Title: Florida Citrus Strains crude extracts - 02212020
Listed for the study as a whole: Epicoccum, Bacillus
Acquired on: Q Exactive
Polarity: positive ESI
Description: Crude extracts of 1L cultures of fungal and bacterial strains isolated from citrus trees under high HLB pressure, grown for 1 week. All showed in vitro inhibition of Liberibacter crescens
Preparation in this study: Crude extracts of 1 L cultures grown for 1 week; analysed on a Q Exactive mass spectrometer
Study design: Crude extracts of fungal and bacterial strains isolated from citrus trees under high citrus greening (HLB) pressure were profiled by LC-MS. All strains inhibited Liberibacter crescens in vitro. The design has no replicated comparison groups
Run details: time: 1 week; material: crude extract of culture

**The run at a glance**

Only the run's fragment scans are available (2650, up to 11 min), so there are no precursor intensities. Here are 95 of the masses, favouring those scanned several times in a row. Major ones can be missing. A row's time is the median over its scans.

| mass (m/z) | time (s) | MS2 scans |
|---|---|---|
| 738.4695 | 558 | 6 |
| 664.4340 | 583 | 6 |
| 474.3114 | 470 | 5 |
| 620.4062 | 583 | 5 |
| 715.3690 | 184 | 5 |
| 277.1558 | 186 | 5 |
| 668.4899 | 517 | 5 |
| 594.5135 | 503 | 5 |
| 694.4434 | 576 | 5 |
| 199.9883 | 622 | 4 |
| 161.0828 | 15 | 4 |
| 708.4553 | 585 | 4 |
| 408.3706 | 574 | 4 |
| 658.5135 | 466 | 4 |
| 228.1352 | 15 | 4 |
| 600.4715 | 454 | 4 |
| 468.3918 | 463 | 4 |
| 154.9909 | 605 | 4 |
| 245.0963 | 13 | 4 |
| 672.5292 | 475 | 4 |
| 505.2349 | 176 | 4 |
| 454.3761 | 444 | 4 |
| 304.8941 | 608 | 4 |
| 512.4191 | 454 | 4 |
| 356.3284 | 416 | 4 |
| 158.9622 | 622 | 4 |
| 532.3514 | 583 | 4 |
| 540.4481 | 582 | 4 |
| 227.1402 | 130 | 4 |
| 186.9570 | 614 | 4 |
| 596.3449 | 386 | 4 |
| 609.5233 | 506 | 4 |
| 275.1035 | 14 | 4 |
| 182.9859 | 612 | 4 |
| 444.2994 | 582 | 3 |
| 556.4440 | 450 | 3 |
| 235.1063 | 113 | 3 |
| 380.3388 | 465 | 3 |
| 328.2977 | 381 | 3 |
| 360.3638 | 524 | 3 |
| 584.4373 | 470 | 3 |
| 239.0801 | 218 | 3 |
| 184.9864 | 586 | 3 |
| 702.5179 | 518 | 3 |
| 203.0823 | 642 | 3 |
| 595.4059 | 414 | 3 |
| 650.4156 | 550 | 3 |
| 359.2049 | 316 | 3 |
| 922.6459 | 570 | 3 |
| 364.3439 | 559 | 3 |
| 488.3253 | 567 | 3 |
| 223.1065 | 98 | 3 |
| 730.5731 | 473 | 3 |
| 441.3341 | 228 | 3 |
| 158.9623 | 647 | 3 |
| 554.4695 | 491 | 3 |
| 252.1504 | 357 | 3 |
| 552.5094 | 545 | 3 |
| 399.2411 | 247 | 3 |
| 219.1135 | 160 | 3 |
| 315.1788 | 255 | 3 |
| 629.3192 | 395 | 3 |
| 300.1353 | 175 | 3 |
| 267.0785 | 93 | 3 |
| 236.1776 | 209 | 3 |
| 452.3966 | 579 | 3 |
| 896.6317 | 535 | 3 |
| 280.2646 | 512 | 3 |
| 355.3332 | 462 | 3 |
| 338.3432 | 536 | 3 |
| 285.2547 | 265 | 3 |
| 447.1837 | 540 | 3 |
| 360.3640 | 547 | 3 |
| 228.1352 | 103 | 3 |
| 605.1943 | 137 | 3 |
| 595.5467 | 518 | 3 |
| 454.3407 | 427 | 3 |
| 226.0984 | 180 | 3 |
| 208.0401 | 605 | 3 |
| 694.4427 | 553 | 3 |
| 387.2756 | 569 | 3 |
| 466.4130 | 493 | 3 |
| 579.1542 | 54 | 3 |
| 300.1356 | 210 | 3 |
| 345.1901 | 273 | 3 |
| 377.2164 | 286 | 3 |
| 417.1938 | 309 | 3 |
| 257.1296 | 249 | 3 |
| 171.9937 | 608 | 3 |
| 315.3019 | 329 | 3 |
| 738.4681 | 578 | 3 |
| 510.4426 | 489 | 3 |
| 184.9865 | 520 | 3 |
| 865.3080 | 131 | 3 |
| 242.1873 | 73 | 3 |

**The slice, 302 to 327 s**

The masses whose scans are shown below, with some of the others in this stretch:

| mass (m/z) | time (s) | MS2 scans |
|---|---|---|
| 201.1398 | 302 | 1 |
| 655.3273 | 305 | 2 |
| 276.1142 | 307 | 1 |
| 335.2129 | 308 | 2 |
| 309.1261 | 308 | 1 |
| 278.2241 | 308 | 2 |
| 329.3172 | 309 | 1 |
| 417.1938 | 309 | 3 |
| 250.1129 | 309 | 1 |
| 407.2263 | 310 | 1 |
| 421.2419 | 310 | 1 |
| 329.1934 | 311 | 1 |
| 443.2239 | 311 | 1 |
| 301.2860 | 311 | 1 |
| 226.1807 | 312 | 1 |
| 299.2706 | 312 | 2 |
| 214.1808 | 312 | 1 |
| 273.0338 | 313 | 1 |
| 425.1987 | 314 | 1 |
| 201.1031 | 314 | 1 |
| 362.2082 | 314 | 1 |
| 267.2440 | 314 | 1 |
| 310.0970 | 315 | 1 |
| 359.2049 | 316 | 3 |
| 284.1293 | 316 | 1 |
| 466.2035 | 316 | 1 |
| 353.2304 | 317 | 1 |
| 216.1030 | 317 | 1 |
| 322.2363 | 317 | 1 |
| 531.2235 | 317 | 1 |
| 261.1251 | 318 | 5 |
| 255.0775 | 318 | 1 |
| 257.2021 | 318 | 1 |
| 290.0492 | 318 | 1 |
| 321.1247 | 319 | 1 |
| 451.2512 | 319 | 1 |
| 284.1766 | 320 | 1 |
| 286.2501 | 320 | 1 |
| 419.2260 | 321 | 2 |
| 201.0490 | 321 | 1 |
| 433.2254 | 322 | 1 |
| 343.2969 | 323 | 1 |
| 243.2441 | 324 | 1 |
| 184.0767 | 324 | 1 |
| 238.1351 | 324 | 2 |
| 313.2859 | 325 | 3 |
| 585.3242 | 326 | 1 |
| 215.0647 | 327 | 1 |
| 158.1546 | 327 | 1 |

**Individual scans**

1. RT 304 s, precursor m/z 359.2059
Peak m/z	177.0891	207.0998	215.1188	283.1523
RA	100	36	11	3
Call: Candidate ion formulas, none certain: C16H32NaO7+ 0.09. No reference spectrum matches.

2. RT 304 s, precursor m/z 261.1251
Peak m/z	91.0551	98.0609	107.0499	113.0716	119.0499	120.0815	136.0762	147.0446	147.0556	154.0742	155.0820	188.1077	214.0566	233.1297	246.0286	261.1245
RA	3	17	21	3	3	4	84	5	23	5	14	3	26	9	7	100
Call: Likely cyclo(tyrosyl-prolyl), O=C1NC(Cc2ccc(O)cc2)C(=O)N2CCCC12 or a close isomer (C14H16N2O3, [M+H]+). Likely class: Carboxylic acids and derivatives.
Peaks:
261.1245: precursor
233.1297: C13H17N2O2+ (loss of CO)
155.0820: C7H11N2O2+
147.0556: C8H7N2O+
147.0446: C9H7O2+
136.0762: C8H10NO+
120.0815: C8H10N+
107.0499: C7H7O+
98.0609: C5H8NO+

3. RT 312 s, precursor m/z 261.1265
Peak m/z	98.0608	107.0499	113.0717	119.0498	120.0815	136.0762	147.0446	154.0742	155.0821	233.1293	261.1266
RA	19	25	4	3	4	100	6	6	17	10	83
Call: Low-mass fragments fit 155.0821 C7H11N2O2+, 107.0499 C7H7O+, 98.0608 C5H8NO+. No confident formula. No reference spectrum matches.

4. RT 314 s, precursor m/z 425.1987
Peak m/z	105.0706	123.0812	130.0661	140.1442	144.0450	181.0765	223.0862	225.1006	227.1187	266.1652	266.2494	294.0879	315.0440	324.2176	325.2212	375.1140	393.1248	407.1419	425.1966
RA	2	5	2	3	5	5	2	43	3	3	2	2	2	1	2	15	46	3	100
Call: Low-mass fragments fit 140.1442 C9H18N+, 123.0812 C8H11O+, 105.0706 C8H9+. No confident formula. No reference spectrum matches.

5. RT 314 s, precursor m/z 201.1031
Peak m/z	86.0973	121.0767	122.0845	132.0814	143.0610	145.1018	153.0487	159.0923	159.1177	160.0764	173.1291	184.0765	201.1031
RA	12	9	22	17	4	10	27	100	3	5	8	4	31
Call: Ion formula C12H13N2O+; adduct and structure open.
Peaks:
201.1031: precursor
160.0764: C10H10NO+ (loss of C2H3N)
159.0923: C10H11N2+ (loss of C2H2O)
145.1018: C11H13+ (loss of CN2O)
143.0610: C9H7N2+ (loss of C3H6O)
132.0814: C9H10N+ (loss of C3H3NO)
122.0845: C7H10N2+•
121.0767: C7H9N2+ (loss of C5H4O)

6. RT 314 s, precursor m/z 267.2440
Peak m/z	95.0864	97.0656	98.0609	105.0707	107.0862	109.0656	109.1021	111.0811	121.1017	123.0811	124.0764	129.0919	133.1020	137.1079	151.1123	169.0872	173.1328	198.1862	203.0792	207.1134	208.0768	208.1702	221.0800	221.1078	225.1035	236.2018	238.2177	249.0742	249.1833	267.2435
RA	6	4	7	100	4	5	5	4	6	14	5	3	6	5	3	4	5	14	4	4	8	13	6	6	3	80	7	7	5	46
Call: Losses from the precursor: CH5N to 236.2018, C3H9N to 208.1702. Candidate ion formulas, none certain: C16H31N2O+ 0.58. If C16H31N2O+: assigned product ions: 238.2177 C15H28NO+, 236.2018 C15H26NO+, 208.1702 C13H22NO+, 198.1862 C12H24NO+, 137.1079 C8H13N2+, 133.1020 C10H13+, 124.0764 C7H10NO+, 123.0811 C8H11O+, 121.1017 C9H13+, 111.0811 C7H11O+, 109.1021 C8H13+, 109.0656 C7H9O+, 105.0707 C8H9+, 98.0609 C5H8NO+, 95.0864 C7H11+. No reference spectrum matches.

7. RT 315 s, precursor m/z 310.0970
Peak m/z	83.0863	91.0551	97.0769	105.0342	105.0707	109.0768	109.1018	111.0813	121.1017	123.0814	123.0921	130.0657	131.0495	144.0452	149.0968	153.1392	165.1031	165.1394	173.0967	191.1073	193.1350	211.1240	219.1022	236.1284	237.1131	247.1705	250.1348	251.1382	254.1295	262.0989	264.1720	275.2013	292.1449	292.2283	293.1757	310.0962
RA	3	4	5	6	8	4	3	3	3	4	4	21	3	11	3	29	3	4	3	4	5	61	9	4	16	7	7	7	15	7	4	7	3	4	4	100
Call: Low-mass fragments fit 165.1031 C9H13N2O+, 149.0968 C10H13O+, 130.0657 C9H8N+, 123.0921 C7H11N2+, 123.0814 C8H11O+, 121.1017 C9H13+, 111.0813 C7H11O+, 109.1018 C8H13+, 109.0768 C6H9N2+, 105.0707 C8H9+, 97.0769 C5H9N2+, 91.0551 C7H7+, 83.0863 C6H11+. Commonly read as 130.0657 (indole methylene), though other structures fit. No confident formula. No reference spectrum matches.

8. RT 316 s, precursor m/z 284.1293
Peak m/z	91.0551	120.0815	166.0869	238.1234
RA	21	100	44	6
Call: Level 2: C17H17NO3 | [M+H]+ | O=C(Cc1ccccc1)NC(Cc1ccccc1)C(=O)O. Compound class: Organic acids and derivatives / Carboxylic acids and derivatives.
Peaks:
238.1234: C16H16NO+ (loss of CH2O2)
166.0869: C9H12NO2+
120.0815: C8H10N+ phenylalanine immonium
91.0551: C7H7+ benzyl/tropylium

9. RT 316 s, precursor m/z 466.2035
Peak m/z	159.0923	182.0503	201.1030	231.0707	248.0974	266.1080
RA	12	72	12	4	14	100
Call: Low-mass fragments fit 159.0923 C10H11N2+. Candidate ion formulas, none certain: C23H28N7O2S+ 0.32. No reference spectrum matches.

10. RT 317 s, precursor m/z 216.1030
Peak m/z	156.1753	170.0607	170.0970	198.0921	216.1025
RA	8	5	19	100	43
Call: C13H14NO2+; most likely C13H13NO2 as [M+H]+. No structure assigned.
Peaks:
216.1025: precursor
198.0921: C13H12NO+ (loss of H2O)
170.0970: C12H12N+ (loss of CH2O2)
170.0607: C11H8NO+ (loss of C2H6O)

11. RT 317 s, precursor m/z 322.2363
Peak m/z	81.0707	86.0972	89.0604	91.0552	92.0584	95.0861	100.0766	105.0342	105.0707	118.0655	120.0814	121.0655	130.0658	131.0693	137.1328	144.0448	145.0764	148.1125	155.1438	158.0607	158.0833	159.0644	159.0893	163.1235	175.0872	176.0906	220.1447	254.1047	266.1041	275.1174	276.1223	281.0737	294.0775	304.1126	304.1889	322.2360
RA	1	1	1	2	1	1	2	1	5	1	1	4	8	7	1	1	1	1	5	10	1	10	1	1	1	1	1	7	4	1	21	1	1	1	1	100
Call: Best ion formula, uncertain: C17H33NNaO3+. This ion alone may not settle the call.

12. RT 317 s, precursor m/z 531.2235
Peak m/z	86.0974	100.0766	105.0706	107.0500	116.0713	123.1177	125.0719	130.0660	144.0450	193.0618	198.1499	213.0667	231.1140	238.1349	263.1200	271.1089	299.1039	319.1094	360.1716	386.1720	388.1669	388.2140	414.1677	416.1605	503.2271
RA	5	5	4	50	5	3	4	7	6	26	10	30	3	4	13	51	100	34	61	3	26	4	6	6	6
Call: Low-mass fragments fit 130.0660 C9H8N+, 107.0500 C7H7O+, 100.0766 C5H10NO+, 86.0974 C5H12N+. No confident formula. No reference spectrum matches.

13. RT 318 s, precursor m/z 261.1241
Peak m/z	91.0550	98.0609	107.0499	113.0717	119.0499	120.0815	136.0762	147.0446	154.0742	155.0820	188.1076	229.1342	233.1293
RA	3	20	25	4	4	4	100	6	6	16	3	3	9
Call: C14H16N2O3, [M+H]+: cyclo(tyrosyl-prolyl) or an isomer (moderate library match). N12CCCC1C(=O)NC(Cc1ccc(O)cc1)C2=O. Compound class: Organic acids and derivatives > Carboxylic acids and derivatives.
Peaks:
233.1293: C13H17N2O2+ (loss of CO)
188.1076: C12H14NO+ (loss of C2H3NO2)
155.0820: C7H11N2O2+
147.0446: C9H7O2+
136.0762: C8H10NO+
119.0499: C8H7O+
113.0717: C5H9N2O+
107.0499: C7H7O+
98.0609: C5H8NO+

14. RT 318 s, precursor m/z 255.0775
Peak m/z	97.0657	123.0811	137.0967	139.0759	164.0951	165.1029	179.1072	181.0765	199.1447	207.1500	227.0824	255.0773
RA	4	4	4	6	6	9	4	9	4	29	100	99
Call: C14H11N2O3+; most likely C14H10N2O3 as [M+H]+. No structure assigned.
Peaks:
255.0773: precursor
227.0824: C13H11N2O2+ (loss of CO)
181.0765: C12H9N2+ (loss of C2H2O3)

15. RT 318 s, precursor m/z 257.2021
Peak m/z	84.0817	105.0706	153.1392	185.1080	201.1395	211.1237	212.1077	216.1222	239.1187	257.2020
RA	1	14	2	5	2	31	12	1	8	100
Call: Low-mass fragments fit 153.1392 C9H17N2+, 105.0706 C8H9+. No confident formula. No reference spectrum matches.

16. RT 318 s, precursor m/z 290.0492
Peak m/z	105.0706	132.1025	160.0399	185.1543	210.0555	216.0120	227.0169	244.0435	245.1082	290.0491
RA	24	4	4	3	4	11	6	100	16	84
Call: C14H12NO4S+; most likely C14H11NO4S as [M+H]+. No structure assigned.
Peaks:
290.0491: precursor
244.0435: C13H10NO2S+ (loss of CH2O2)
227.0169: C13H7O2S+ (loss of CH5NO2)
216.0120: C11H6NO2S+ (loss of C3H6O2)
210.0555: C13H8NO2+ (loss of CH4O2S)
160.0399: C9H6NO2+
105.0706: C8H9+

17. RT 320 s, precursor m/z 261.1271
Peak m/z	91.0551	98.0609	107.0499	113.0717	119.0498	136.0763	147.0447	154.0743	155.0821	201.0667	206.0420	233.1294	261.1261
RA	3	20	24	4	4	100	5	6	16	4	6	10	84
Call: Low-mass fragments fit 155.0821 C7H11N2O2+, 107.0499 C7H7O+, 98.0609 C5H8NO+. Candidate ion formulas, none certain: C11H21N2O3S+ 0.47. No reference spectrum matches.

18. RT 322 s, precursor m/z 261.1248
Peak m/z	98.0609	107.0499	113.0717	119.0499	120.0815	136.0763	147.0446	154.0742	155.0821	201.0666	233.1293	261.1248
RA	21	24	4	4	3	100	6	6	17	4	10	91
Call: Formula C14H16N2O3, ion [M+H]+. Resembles cyclo(tyrosyl-prolyl) (O=C1NC(Cc2ccc(O)cc2)C(=O)N2CCCC12) but not peak for peak; possibly an isomer. Belongs to Organic acids and derivatives / Carboxylic acids and derivatives.
Peaks:
261.1248: precursor
233.1293: C13H17N2O2+ (loss of CO)
155.0821: C7H11N2O2+
147.0446: C9H7O2+
136.0763: C8H10NO+
119.0499: C8H7O+
113.0717: C5H9N2O+
107.0499: C7H7O+
98.0609: C5H8NO+

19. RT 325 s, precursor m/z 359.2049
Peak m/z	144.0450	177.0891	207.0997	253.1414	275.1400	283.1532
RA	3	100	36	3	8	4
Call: Ion formula C14H27N6O5+; adduct and structure open. Likely class: Organonitrogen compounds.
Peaks:
177.0891: C7H9N6+

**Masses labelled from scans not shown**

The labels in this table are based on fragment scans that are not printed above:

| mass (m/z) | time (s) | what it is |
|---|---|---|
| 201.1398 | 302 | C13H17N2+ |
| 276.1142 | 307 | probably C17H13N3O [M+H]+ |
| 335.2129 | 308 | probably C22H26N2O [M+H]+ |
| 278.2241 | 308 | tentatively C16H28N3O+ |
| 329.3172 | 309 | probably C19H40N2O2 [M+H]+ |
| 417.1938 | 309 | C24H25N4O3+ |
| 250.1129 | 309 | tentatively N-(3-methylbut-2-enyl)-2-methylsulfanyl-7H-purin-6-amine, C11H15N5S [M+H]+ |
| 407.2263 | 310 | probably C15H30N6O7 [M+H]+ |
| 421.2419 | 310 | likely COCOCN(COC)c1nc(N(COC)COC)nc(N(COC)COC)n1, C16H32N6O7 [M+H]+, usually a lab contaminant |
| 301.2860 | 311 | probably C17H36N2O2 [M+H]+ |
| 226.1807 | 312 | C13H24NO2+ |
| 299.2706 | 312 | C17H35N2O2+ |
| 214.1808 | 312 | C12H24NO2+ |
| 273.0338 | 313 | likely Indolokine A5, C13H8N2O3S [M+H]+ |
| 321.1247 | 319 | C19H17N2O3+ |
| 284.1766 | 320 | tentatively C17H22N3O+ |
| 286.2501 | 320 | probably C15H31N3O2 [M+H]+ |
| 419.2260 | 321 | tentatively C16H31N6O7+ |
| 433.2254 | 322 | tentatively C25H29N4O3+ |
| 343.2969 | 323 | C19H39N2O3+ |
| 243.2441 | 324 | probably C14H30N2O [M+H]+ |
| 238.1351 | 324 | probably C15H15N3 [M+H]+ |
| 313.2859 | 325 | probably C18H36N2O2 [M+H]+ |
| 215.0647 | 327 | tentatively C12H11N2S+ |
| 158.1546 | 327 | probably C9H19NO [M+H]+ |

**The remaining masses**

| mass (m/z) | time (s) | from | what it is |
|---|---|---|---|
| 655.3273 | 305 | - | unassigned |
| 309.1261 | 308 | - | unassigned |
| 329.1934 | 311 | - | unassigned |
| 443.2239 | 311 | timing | probably [M+Na]+ of the molecule that gives 421.2419 (likely COCOCN(COC)c1nc(N(COC)COC)nc(N(COC)COC)n1), usually a lab contaminant |
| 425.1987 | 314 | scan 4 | unassigned |
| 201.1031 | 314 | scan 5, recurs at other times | C12H13N2O+ (perhaps background, or a peak's tail) |
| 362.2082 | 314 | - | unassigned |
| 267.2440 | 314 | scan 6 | unassigned |
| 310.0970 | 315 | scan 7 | unassigned |
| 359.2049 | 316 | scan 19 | C14H27N6O5+ |
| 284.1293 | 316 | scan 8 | putatively O=C(Cc1ccccc1)NC(Cc1ccccc1)C(=O)O, C17H17NO3 [M+H]+ |
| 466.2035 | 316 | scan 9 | unassigned |
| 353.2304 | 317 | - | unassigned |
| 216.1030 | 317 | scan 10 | probably C13H13NO2 [M+H]+ |
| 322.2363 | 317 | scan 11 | tentatively C17H33NNaO3+ |
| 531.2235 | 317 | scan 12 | unassigned |
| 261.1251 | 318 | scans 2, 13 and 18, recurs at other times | likely cyclo(tyrosyl-prolyl) or an isomer, C14H16N2O3 [M+H]+ (perhaps background, or a peak's tail) |
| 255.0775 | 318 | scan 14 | probably C14H10N2O3 [M+H]+ |
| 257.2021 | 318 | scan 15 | unassigned |
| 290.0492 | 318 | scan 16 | probably C14H11NO4S [M+H]+ |
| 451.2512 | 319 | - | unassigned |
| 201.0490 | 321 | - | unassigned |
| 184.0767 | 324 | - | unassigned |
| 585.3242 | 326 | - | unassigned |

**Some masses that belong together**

- At 310 s, 2 masses probably come from one molecule, likely COCOCN(COC)c1nc(N(COC)COC)nc(N(COC)COC)n1 (C16H32N6O7), usually a lab contaminant: 421.2419 [M+H]+ and 443.2239 [M+Na]+.